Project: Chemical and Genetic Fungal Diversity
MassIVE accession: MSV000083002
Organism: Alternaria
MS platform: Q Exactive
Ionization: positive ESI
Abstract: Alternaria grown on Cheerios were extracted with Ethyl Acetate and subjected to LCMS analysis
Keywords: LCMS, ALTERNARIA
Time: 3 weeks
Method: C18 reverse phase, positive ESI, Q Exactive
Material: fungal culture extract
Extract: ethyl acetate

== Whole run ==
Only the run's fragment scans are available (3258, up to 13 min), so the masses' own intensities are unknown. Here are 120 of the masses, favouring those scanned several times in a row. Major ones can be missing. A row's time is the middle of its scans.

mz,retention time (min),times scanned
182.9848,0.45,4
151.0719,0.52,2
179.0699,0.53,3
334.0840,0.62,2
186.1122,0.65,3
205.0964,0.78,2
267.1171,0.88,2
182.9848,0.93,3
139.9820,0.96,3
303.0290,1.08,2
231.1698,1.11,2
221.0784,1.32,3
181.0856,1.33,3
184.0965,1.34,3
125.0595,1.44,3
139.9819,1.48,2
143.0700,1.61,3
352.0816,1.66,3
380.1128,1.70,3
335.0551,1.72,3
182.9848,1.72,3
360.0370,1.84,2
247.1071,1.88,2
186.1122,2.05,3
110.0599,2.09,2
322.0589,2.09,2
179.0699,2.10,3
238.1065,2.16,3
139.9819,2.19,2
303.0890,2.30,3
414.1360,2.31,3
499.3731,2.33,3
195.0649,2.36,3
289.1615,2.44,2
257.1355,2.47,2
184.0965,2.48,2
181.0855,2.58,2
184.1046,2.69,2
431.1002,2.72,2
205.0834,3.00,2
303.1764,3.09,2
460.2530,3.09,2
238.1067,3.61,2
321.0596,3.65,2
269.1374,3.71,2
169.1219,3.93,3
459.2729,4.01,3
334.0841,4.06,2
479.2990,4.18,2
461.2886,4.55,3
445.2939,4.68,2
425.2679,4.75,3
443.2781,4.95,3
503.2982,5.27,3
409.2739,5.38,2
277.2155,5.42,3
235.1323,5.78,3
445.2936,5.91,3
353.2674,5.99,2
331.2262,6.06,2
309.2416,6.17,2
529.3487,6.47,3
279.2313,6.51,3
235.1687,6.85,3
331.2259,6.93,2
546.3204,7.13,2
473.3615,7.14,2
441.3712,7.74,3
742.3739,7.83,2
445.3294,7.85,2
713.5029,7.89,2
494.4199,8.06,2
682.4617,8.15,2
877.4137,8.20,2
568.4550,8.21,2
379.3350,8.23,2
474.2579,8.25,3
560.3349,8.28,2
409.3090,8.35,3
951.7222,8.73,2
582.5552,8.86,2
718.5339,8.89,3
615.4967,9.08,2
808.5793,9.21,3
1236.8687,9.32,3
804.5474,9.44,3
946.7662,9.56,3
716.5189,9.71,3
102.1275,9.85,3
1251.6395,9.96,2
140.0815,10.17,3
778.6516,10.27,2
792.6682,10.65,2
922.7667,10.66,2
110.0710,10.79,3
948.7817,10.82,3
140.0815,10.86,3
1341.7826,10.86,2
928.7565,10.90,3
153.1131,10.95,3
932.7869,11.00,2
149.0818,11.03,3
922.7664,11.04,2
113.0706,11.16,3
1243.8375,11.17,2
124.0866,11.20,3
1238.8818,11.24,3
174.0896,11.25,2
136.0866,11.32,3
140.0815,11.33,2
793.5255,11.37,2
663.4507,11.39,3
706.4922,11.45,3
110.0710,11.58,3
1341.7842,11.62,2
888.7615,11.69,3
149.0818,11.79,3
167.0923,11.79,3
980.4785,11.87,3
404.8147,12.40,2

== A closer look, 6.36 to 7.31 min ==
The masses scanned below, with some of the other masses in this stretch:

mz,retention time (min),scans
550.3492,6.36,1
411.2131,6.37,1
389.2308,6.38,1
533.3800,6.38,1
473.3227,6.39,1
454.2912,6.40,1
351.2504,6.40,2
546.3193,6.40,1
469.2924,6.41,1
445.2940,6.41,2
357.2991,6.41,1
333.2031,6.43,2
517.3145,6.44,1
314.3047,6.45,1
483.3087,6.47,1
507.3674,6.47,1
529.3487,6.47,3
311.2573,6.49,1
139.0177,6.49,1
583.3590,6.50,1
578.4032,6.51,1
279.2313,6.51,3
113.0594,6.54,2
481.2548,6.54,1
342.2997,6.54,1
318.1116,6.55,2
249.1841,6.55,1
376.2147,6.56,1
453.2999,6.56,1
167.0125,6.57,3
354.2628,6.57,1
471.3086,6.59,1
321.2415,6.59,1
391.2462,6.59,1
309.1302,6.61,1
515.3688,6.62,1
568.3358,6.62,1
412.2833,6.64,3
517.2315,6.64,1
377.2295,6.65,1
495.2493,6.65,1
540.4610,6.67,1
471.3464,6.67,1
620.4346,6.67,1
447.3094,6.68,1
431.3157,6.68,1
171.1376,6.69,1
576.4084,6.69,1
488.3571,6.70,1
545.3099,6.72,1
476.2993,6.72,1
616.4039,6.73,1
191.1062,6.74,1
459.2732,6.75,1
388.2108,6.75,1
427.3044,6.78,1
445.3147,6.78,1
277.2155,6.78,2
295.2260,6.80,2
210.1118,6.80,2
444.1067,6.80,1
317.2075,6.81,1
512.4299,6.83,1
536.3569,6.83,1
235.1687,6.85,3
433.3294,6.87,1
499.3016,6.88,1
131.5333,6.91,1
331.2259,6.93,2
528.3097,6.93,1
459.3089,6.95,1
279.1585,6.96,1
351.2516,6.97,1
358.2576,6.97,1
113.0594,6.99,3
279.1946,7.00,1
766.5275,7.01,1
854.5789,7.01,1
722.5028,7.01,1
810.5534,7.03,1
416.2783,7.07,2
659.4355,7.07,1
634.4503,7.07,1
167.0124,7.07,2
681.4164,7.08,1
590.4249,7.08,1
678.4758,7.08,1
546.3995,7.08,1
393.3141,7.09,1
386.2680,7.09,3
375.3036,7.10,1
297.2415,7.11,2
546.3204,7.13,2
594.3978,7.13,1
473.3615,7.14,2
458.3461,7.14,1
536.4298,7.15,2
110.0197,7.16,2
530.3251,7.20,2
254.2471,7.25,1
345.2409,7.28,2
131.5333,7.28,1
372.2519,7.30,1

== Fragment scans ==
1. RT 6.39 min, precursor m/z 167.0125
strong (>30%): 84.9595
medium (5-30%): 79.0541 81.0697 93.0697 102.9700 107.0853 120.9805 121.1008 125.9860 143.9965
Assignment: Reads as inorganic or metal-containing ion. A better scan would help confirm this.

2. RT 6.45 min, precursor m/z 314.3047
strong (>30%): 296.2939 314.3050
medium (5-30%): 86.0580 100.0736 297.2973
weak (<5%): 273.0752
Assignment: The ion is C19H40NO2+. A better scan would help confirm this.
Peak assignments: 314.3050: precursor; 296.2939: C19H38NO+ (H2O lost)

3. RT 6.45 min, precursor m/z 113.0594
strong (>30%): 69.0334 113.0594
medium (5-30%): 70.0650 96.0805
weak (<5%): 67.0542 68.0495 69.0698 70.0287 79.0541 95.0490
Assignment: [M+H-H2O]+ of C6H10O3; best candidate, uncertain: (Hydroxyethyl)methacrylate, C=C(C)C(=O)OCCO.
Ranked candidates for C6H10O3 [M+H-H2O]+: (Hydroxyethyl)methacrylate, C=C(C)C(=O)OCCO 67%; other 33%
Peak assignments: 113.0594: precursor; 69.0698: C5H9+ (CO2 lost); 69.0334: C4H5O+ (C2H4O lost); 67.0542: C5H7+ (CH2O2 lost)

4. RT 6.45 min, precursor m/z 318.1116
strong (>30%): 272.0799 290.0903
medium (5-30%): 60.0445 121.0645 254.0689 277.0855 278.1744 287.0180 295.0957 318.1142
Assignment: Fragments with one fitting formula: 121.0645 C8H9O+, 60.0445 C2H6NO+.

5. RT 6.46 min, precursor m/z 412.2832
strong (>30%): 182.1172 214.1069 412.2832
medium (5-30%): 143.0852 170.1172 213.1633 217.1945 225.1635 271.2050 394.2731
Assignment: The ion is C26H38NO3+. Class: Prenol lipids.
Peak assignments: 412.2832: precursor; 394.2731: C26H36NO2+ (H2O lost); 271.2050: C19H27O+; 225.1635: C17H21+; 217.1945: C16H25+; 213.1633: C16H21+; 182.1172: C10H16NO2+; 170.1172: C9H16NO2+; 143.0852: C11H11+

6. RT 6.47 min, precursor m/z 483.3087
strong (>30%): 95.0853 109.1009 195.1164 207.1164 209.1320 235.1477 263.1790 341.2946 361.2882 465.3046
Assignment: Fragments with one fitting formula: 109.1009 C8H13+, 95.0853 C7H11+. Tentative formulas, best first: C30H43O5+ 0.50.

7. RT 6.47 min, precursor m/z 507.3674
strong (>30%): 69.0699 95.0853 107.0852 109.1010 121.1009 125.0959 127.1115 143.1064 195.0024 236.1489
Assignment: C30H51O6+; most likely C30H50O6 as [M+H]+. No structure assigned.
Peak assignments: 143.1064: C8H15O2+; 127.1115: C8H15O+; 125.0959: C8H13O+; 121.1009: C9H13+; 109.1010: C8H13+; 107.0852: C8H11+; 95.0853: C7H11+; 69.0699: C5H9+

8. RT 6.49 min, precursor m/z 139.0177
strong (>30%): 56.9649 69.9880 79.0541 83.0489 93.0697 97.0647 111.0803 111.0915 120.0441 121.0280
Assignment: Probably not a sample metabolite as such: calcium adduct ion, CaC4H7N2O+. A better scan would help confirm this.

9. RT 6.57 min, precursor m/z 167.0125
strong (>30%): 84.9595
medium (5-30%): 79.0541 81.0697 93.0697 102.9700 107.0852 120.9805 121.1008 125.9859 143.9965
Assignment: Probably not a sample metabolite as such: calcium adduct ion, CaC5H7N2O2+.

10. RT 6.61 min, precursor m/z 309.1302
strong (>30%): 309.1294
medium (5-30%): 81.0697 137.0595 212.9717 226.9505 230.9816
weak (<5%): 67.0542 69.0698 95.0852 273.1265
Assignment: Best ion formula, uncertain: C14H22NaO6+. A better scan would help confirm this.
Peak assignments: 309.1294: precursor; 137.0595: C8H9O2+; 95.0852: C7H11+; 81.0697: C6H9+; 69.0698: C5H9+; 67.0542: C5H7+

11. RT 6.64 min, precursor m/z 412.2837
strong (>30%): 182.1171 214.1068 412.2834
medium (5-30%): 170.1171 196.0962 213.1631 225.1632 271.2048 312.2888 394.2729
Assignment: The ion is C26H38NO3+.
Peak assignments: 412.2834: precursor; 394.2729: C26H36NO2+ (H2O lost); 271.2048: C19H27O+; 225.1632: C17H21+; 213.1631: C16H21+; 196.0962: C10H14NO3+; 182.1171: C10H16NO2+; 170.1171: C9H16NO2+

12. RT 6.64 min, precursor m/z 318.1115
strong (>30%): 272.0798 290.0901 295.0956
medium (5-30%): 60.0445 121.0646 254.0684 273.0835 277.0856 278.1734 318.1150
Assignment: Fragments with one fitting formula: 121.0646 C8H9O+, 60.0445 C2H6NO+.

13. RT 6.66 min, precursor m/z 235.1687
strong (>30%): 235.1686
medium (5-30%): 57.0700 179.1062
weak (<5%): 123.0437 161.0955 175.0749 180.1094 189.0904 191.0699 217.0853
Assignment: [M+H]+ of C15H22O2, probably 3,5-Ditert-butyl-4-hydroxybenzaldehyde, CC(C)(C)c1cc(C=O)cc(C(C)(C)C)c1O.
Ranked candidates for C15H22O2 [M+H]+: 3,5-Ditert-butyl-4-hydroxybenzaldehyde, CC(C)(C)c1cc(C=O)cc(C(C)(C)C)c1O 87%; 3,5-Di-tert-butylsalicylaldehyde, CC(C)(C)c1cc(C=O)c(O)c(C(C)(C)C)c1 6%; other 7%
Peak assignments: 235.1686: precursor; 179.1062: C11H15O2+ from *c1cc(C=O)cc(C(C)(C)C)c1O; 57.0700: C4H9+ from *C(C)(C)C

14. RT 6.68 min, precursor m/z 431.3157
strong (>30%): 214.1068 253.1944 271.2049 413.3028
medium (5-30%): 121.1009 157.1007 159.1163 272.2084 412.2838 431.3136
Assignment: C27H43O4+; most likely C27H42O4 as [M+H]+. No structure assigned.
Peak assignments: 431.3136: precursor; 413.3028: C27H41O3+ (H2O lost); 271.2049: C19H27O+; 253.1944: C19H25+; 159.1163: C12H15+; 157.1007: C12H13+; 121.1009: C9H13+

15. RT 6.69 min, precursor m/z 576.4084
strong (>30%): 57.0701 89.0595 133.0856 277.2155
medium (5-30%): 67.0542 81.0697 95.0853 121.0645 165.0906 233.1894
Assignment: The ion is C30H58NO9+.
Peak assignments: 277.2155: C18H29O2+; 233.1894: C16H25O+; 165.0906: C10H13O2+; 133.0856: C6H13O3+; 121.0645: C8H9O+; 95.0853: C7H11+; 89.0595: C4H9O2+; 81.0697: C6H9+; 67.0542: C5H7+; 57.0701: C4H9+

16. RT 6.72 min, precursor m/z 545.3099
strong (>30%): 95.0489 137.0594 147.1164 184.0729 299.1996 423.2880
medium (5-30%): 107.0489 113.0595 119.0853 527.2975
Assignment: Formula only (level 4): ion C31H45O8+; adduct uncertain.
Peak assignments: 527.2975: C31H43O7+ (H2O lost); 423.2880: C28H39O3+; 299.1996: C20H27O2+; 147.1164: C11H15+; 137.0594: C8H9O2+; 119.0853: C9H11+; 113.0595: C6H9O2+; 107.0489: C7H7O+; 95.0489: C6H7O+

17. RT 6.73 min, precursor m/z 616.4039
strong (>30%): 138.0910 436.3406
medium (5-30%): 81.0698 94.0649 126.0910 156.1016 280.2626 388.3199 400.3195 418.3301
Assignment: The ion is C32H58NO10+.
Peak assignments: 436.3406: C26H46NO4+; 418.3301: C26H44NO3+; 388.3199: C25H42NO2+; 280.2626: C18H34NO+; 156.1016: C8H14NO2+; 138.0910: C8H12NO+; 126.0910: C7H12NO+; 94.0649: C6H8N+; 81.0698: C6H9+

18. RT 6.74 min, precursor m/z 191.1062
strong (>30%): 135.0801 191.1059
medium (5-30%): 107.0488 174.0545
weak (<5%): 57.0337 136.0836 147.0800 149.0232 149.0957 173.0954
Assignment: The ion is C12H15O2+.
Peak assignments: 191.1059: precursor; 147.0800: C10H11O+ (C2H4O lost); 135.0801: C9H11O+ (C3H4O lost); 107.0488: C7H7O+ (C5H8O lost); 57.0337: C3H5O+

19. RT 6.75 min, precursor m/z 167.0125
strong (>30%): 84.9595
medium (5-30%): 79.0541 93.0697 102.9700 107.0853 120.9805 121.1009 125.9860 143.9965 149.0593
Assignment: Best ion formula, uncertain: C11H3O2+. May be an in-source fragment.

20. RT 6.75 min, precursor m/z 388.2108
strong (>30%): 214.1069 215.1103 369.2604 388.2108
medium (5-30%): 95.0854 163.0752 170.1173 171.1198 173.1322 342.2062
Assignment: The ion is C22H30NO5+.
Peak assignments: 388.2108: precursor; 342.2062: C21H28NO3+ (CH2O2 lost); 214.1069: C10H16NO4+; 173.1322: C13H17+; 170.1173: C9H16NO2+; 163.0752: C10H11O2+; 95.0854: C7H11+

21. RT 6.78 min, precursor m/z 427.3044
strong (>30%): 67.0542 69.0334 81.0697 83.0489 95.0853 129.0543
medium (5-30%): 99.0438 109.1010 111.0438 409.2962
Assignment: The ion is C24H43O6+.
Ranked candidates: CCCCCC=CCC=CCCCCCCCC(=O)OC(CO)C1OCC(O)C1O as [M+H]+ 9%; CCCCCCC(O)CC=CCCCCCCCC(=O)OC(CO)C1OCC(O)C1O as [M+H-H2O]+ 4%; other 87%
Peak assignments: 129.0543: C6H9O3+; 111.0438: C6H7O2+; 109.1010: C8H13+; 99.0438: C5H7O2+; 95.0853: C7H11+; 83.0489: C5H7O+; 81.0697: C6H9+; 69.0334: C4H5O+; 67.0542: C5H7+

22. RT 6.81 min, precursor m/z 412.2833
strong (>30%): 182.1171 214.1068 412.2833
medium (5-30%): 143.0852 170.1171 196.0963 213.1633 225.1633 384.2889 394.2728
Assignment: The ion is C26H38NO3+.
Peak assignments: 412.2833: precursor; 394.2728: C26H36NO2+ (H2O lost); 384.2889: C25H38NO2+ (CO lost); 225.1633: C17H21+; 213.1633: C16H21+; 196.0963: C10H14NO3+; 182.1171: C10H16NO2+; 170.1171: C9H16NO2+; 143.0852: C11H11+

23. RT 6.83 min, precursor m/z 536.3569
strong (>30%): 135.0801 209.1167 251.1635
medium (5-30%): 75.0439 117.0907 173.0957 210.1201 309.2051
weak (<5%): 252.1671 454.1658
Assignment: C30H50NO7+; most likely C30H46O7 as [M+NH4]+. No structure assigned.
Peak assignments: 309.2051: C18H29O4+; 251.1635: C15H23O3+; 209.1167: C12H17O3+; 173.0957: C12H13O+; 135.0801: C9H11O+; 117.0907: C6H13O2+; 75.0439: C3H7O2+

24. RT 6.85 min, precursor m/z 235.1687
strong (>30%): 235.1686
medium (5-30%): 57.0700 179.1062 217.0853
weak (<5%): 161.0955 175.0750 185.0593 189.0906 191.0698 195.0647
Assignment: C15H23O2+; most likely C15H22O2 as [M+H]+. No structure assigned.
Ranked candidates for C15H22O2 [M+H]+: 3,5-Ditert-butyl-4-hydroxybenzaldehyde, CC(C)(C)c1cc(C=O)cc(C(C)(C)C)c1O 38%; 3,5-Di-tert-butylsalicylaldehyde, CC(C)(C)c1cc(C=O)c(O)c(C(C)(C)C)c1 19%; 3,5-Di-tert-butylbenzoic acid, CC(C)(C)c1cc(C(=O)O)cc(C(C)(C)C)c1 4%; other 39%
Peak assignments: 235.1686: precursor; 179.1062: C11H15O2+ (C4H8 lost); 161.0955: C11H13O+ (C4H10O lost); 57.0700: C4H9+

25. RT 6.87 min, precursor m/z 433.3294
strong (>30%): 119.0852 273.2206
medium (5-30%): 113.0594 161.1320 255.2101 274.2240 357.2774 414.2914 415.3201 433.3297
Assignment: C27H45O4+; most likely C27H44O4 as [M+H]+. No structure assigned.
Peak assignments: 433.3297: precursor; 415.3201: C27H43O3+ (H2O lost); 357.2774: C24H37O2+ (C3H8O2 lost); 273.2206: C19H29O+; 255.2101: C19H27+; 161.1320: C12H17+; 119.0852: C9H11+; 113.0594: C6H9O2+

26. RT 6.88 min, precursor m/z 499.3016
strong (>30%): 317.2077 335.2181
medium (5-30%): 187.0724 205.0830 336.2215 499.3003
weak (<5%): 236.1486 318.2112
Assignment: Best ion formula, uncertain: C28H44NaO6+. Another ion of the same compound would help confirm this.
Peak assignments: 499.3003: precursor; 335.2181: C18H32NaO4+; 317.2077: C18H30NaO3+; 205.0830: C10H14NaO3+; 187.0724: C10H12NaO2+

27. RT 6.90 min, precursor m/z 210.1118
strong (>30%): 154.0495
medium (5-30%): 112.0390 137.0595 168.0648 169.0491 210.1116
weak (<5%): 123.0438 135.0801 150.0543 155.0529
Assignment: C11H16NO3+; most likely C11H15NO3 as [M+H]+. No structure assigned.
Peak assignments: 210.1116: precursor; 168.0648: C8H10NO3+ (C3H6 lost); 154.0495: C7H8NO3+ (C4H8 lost); 150.0543: C8H8NO2+ (C3H8O lost); 137.0595: C8H9O2+ (C3H7NO lost); 112.0390: C5H6NO2+ (C6H10O lost)

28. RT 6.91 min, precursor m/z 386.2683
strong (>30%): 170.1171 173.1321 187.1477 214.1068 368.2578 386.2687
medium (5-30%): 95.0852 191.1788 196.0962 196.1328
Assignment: C24H36NO3+; most likely C24H35NO3 as [M+H]+. No structure assigned.
Peak assignments: 386.2687: precursor; 368.2578: C24H34NO2+ (H2O lost); 196.1328: C11H18NO2+; 196.0962: C10H14NO3+; 191.1788: C14H23+; 187.1477: C14H19+; 173.1321: C13H17+; 170.1171: C9H16NO2+; 95.0852: C7H11+

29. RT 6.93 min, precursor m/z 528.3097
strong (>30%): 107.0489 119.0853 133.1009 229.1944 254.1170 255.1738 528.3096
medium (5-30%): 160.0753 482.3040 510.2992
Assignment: The ion is C34H42NO4+.
Peak assignments: 528.3096: precursor; 510.2992: C34H40NO3+ (H2O lost); 482.3040: C33H40NO2+ (CH2O2 lost); 255.1738: C18H23O+; 254.1170: C16H16NO2+; 229.1944: C17H25+; 160.0753: C10H10NO+; 133.1009: C10H13+; 119.0853: C9H11+; 107.0489: C7H7O+

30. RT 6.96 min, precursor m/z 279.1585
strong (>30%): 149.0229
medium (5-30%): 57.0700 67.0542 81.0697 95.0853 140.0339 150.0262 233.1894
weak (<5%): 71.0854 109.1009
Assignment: Level 3: C16H22O4 | [M+H]+ | Dibutyl phthalate or isomer | CCCCOC(=O)c1ccccc1C(=O)OCCCC The spectrum does not separate it from Diisobutyl phthalate (CC(C)COC(=O)c1ccccc1C(=O)OCC(C)C).
Peak assignments: 149.0229: C8H5O3+; 109.1009: C8H13+; 95.0853: C7H11+; 81.0697: C6H9+; 67.0542: C5H7+; 57.0700: C4H9+

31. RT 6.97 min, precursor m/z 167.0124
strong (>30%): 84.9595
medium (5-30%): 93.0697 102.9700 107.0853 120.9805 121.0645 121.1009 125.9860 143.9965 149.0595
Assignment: Probably not a sample metabolite as such: calcium adduct ion, CaC5H7N2O2+.

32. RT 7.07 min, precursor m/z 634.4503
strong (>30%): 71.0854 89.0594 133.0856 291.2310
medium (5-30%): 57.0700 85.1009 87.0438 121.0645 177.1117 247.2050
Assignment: [M+NH4]+, C33H60O10, CCCCCCCCCc1ccc(OCCOCCOCCOCCOCCOCCOCCOCCOCCO)cc1, Nonoxynol-9 [level 2].
Peak assignments: 291.2310: C19H31O2+ from *CCOCCOc1ccc(CCCCCCCCC)cc1; 247.2050: C17H27O+ from *CCOc1ccc(CCCCCCCCC)cc1; 177.1117: C8H17O4+ from *CCOCCOCCOCCO; 133.0856: C6H13O3+ from *CCOCCOCCO; 121.0645: C8H9O+; 89.0594: C4H9O2+ from *CCOCCO; 87.0438: C4H7O2+; 85.1009: C6H13+ from *CCCCCC; 71.0854: C5H11+ from *CCCCC; 57.0700: C4H9+ from *CCCC

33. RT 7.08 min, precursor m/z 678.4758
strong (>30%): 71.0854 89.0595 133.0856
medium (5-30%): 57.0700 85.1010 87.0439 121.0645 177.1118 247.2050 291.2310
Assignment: The ion is C35H68NO11+. Class: Phenol ethers.
Peak assignments: 291.2310: C19H31O2+; 247.2050: C17H27O+; 177.1118: C8H17O4+; 133.0856: C6H13O3+; 121.0645: C8H9O+; 89.0595: C4H9O2+; 87.0439: C4H7O2+; 85.1010: C6H13+; 71.0854: C5H11+; 57.0700: C4H9+

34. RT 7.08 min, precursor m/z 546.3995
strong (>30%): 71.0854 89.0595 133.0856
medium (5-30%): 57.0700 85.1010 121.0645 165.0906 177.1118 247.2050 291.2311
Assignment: The ion is C29H56NO8+.
Peak assignments: 291.2311: C19H31O2+; 247.2050: C17H27O+; 165.0906: C10H13O2+; 121.0645: C8H9O+; 85.1010: C6H13+; 71.0854: C5H11+; 57.0700: C4H9+

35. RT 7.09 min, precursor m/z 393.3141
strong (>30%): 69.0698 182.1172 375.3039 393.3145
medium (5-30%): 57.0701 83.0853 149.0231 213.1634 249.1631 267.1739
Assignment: The ion is C28H41O+. Class: Steroids and steroid derivatives.
Peak assignments: 393.3145: precursor; 375.3039: C28H39+ (H2O lost); 267.1739: C19H23O+; 249.1631: C19H21+; 213.1634: C16H21+; 83.0853: C6H11+; 69.0698: C5H9+; 57.0701: C4H9+

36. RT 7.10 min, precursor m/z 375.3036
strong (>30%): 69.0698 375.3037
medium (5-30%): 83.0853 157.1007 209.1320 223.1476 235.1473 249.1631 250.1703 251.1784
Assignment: The ion is C28H39+.
Peak assignments: 375.3037: precursor; 251.1784: C19H23+; 250.1703: C19H22+•; 249.1631: C19H21+; 235.1473: C18H19+; 223.1476: C17H19+; 209.1320: C16H17+; 157.1007: C12H13+; 83.0853: C6H11+; 69.0698: C5H9+

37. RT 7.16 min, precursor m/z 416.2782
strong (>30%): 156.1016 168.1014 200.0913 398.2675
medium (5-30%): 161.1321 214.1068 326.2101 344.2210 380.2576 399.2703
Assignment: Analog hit: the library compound | CCC(C)c1c(O)c(C(=O)C2C3C(C)CC(C)CC3C=CC2C2(C)OC2C)c(O)n1C | [M+H]+ | delta -14.0157 | -CH2. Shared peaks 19, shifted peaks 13. Formula C25H37NO4, [M+H]+. Most simply one CH2 fewer (demethylated form or lower homolog), position undetermined. Treat the relationship as a lead only.
Peak assignments: 398.2675: C25H36NO3+ (H2O lost); 380.2576: C25H34NO2+ (2 H2O lost); 344.2210: C21H30NO3+ (C4H8O lost); 326.2101: C21H28NO2+ (C4H10O2 lost); 214.1068: C10H16NO4+; 200.0913: C9H14NO4+; 168.1014: C9H14NO2+; 161.1321: C12H17+; 156.1016: C8H14NO2+

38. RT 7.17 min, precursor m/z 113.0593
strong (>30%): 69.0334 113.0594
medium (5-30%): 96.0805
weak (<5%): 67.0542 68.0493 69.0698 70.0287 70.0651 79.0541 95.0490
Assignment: [M+H-H2O]+ of C6H10O3; best candidate, uncertain: (Hydroxyethyl)methacrylate, C=C(C)C(=O)OCCO.
Ranked candidates for C6H10O3 [M+H-H2O]+: (Hydroxyethyl)methacrylate, C=C(C)C(=O)OCCO 67%; other 33%
Peak assignments: 113.0594: precursor; 95.0490: C6H7O+ (H2O lost); 69.0334: C4H5O+ (C2H4O lost); 67.0542: C5H7+ (CH2O2 lost)

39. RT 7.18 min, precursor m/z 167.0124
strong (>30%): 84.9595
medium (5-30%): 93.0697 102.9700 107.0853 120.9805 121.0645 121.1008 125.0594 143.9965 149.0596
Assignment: Best ion formula, uncertain: C11H3O2+. May be an in-source fragment.

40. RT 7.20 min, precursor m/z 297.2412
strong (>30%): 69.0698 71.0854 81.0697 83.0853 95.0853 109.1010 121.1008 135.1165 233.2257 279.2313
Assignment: A weak lead: FA 18:1;O2, C18H34O4, [M+H-H2O]+.
Peak assignments: 279.2313: C18H31O2+ (H2O lost); 233.2257: C17H29+ (CH2O2 + H2O lost); 135.1165: C10H15+; 121.1008: C9H13+; 109.1010: C8H13+; 95.0853: C7H11+; 83.0853: C6H11+; 81.0697: C6H9+; 71.0854: C5H11+; 69.0698: C5H9+

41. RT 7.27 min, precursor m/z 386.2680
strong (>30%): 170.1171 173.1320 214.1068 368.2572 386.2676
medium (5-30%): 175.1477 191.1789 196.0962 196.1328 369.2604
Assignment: C24H36NO3+; most likely C24H35NO3 as [M+H]+. No structure assigned.
Peak assignments: 386.2676: precursor; 368.2572: C24H34NO2+ (H2O lost); 196.1328: C11H18NO2+; 196.0962: C10H14NO3+; 191.1789: C14H23+; 175.1477: C13H19+; 173.1320: C13H17+; 170.1171: C9H16NO2+

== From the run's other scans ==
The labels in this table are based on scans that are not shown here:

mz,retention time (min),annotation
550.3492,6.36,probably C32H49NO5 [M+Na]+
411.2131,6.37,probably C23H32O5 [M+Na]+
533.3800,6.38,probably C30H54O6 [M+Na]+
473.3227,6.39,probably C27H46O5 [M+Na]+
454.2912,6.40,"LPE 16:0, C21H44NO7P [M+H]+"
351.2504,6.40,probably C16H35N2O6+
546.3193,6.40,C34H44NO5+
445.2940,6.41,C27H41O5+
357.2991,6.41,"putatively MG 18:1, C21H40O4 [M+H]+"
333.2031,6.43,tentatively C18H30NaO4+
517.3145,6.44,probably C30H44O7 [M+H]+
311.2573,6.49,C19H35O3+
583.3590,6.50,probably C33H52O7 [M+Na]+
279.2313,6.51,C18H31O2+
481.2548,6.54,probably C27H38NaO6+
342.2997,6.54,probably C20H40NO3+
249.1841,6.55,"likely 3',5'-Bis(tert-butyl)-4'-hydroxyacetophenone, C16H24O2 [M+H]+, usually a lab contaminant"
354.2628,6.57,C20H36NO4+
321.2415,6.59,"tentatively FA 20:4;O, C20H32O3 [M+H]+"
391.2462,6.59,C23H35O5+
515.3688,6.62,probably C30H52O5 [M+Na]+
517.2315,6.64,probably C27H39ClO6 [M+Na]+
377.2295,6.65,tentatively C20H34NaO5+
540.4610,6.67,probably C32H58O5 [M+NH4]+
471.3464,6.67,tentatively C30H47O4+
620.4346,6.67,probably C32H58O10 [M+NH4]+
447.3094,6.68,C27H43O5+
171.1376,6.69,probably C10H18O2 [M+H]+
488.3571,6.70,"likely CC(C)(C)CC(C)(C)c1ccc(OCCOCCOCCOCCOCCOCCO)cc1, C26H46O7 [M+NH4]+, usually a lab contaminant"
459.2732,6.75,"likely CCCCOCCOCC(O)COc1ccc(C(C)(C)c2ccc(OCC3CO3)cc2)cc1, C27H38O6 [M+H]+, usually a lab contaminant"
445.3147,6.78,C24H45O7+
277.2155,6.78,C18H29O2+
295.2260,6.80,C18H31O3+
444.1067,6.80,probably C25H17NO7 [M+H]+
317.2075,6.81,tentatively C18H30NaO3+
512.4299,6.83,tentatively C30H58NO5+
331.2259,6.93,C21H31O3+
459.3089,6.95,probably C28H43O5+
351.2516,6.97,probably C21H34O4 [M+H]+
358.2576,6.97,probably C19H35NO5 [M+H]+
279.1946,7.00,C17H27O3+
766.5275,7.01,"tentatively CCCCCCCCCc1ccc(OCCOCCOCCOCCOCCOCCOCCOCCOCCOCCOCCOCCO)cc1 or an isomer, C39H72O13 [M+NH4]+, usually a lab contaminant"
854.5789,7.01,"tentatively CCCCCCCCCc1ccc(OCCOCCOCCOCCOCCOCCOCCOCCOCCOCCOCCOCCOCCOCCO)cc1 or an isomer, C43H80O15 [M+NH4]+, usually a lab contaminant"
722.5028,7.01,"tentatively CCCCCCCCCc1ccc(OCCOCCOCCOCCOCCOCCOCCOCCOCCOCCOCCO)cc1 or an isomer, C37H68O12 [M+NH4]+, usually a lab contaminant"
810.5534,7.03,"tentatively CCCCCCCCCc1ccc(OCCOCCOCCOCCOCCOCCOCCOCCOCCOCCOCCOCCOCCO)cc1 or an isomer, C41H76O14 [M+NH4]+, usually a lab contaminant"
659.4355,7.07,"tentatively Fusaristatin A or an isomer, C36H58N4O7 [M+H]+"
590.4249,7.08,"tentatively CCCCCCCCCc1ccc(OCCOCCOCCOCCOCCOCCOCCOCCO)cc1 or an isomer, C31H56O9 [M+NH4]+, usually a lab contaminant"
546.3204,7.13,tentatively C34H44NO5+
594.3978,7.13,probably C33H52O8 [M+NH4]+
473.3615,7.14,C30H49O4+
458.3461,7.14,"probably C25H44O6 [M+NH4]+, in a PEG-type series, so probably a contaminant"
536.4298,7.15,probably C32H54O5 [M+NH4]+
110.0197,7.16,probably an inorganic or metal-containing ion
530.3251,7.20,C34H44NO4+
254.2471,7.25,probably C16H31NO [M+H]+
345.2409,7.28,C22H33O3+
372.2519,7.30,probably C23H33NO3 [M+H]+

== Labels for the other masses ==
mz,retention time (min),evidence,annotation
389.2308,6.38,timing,probably [M+H]+ of the molecule that gives 411.2131 (C23H32O5)
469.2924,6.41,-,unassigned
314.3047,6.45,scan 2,probably C19H40NO2+
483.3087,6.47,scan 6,unassigned
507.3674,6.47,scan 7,probably C30H50O6 [M+H]+
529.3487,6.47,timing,probably [M+Na]+ of the molecule that gives 507.3674 (C30H50O6)
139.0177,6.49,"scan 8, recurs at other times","probably a calcium adduct ion (perhaps background, or a peak's tail)"
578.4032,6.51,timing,probably [M+NH4]+ of the molecule that gives 583.3590 (C33H52O7)
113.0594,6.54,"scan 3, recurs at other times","tentatively (Hydroxyethyl)methacrylate, C6H10O3 [M+H-H2O]+, usually a lab contaminant (perhaps background, or a peak's tail)"
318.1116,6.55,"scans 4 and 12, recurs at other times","unassigned (perhaps background, or a peak's tail)"
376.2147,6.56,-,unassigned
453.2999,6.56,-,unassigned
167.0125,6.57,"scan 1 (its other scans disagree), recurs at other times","probably an inorganic or metal-containing ion (perhaps background, or a peak's tail)"
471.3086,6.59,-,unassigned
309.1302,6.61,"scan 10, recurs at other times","tentatively C14H22NaO6+ (perhaps background, or a peak's tail)"
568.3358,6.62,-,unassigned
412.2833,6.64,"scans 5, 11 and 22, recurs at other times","C26H38NO3+ (perhaps background, or a peak's tail)"
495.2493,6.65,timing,probably [M+H]+ of the molecule that gives 517.2315 (C27H39ClO6)
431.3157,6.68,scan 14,probably C27H42O4 [M+H]+
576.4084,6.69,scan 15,C30H58NO9+
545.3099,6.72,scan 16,C31H45O8+
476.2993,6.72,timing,"probably [M+NH4]+ of the molecule that gives 459.2732 (C27H38O6), usually a lab contaminant"
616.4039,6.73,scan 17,C32H58NO10+
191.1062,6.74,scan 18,C12H15O2+
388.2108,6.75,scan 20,C22H30NO5+
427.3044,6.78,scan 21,C24H43O6+
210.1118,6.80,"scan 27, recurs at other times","probably C11H15NO3 [M+H]+ (perhaps background, or a peak's tail)"
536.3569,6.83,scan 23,probably C30H46O7 [M+NH4]+
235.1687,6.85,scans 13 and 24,"likely 3,5-Ditert-butyl-4-hydroxybenzaldehyde, C15H22O2 [M+H]+, usually a lab contaminant"
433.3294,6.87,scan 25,probably C27H44O4 [M+H]+
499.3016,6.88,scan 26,tentatively C28H44NaO6+
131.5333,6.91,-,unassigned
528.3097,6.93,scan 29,C34H42NO4+
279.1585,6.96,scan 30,"tentatively Dibutyl phthalate or an isomer, C16H22O4 [M+H]+, usually a lab contaminant"
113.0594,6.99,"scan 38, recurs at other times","tentatively (Hydroxyethyl)methacrylate, C6H10O3 [M+H-H2O]+, usually a lab contaminant (perhaps background, or a peak's tail)"
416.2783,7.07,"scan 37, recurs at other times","probably C25H37NO4 [M+H]+ (perhaps background, or a peak's tail)"
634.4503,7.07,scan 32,"putatively Nonoxynol-9, C33H60O10 [M+NH4]+, usually a lab contaminant"
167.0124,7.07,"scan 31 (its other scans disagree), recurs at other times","probably a calcium adduct ion (perhaps background, or a peak's tail)"
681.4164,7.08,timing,probably [M+Na]+ of the molecule that gives 659.4355 (tentatively Fusaristatin A or an isomer)
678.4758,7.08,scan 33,"C35H68NO11+, in a PEG-type series, so probably a contaminant"
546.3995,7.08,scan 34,"C29H56NO8+, in a PEG-type series, so probably a contaminant"
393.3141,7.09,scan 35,C28H41O+
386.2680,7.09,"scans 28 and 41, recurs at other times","probably C24H35NO3 [M+H]+ (perhaps background, or a peak's tail)"
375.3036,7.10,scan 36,C28H39+
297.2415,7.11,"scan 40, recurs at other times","tentatively FA 18:1;O2, C18H34O4 [M+H-H2O]+ (perhaps background, or a peak's tail)"
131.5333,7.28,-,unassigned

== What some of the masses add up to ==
- At 6.37 min, 2 masses probably come from one molecule, C23H32O5: 411.2131 [M+Na]+ and 389.2308 [M+H]+.
- At 6.47 min, 2 masses probably come from one molecule, C30H50O6: 507.3674 [M+H]+ and 529.3487 [M+Na]+.
- At 6.50 min, 2 masses probably come from one molecule, C33H52O7: 583.3590 [M+Na]+ and 578.4032 [M+NH4]+.
- At 6.64 min, 2 masses probably come from one molecule, C27H39ClO6: 517.2315 [M+Na]+ and 495.2493 [M+H]+.
- At 6.75 min, 2 masses probably come from one molecule, likely CCCCOCCOCC(O)COc1ccc(C(C)(C)c2ccc(OCC3CO3)cc2)cc1 (C27H38O6), usually a lab contaminant: 459.2732 [M+H]+ and 476.2993 [M+NH4]+.
- At 7.07 min, 2 masses probably come from one molecule, tentatively Fusaristatin A or an isomer (C36H58N4O7): 659.4355 [M+H]+ and 681.4164 [M+Na]+.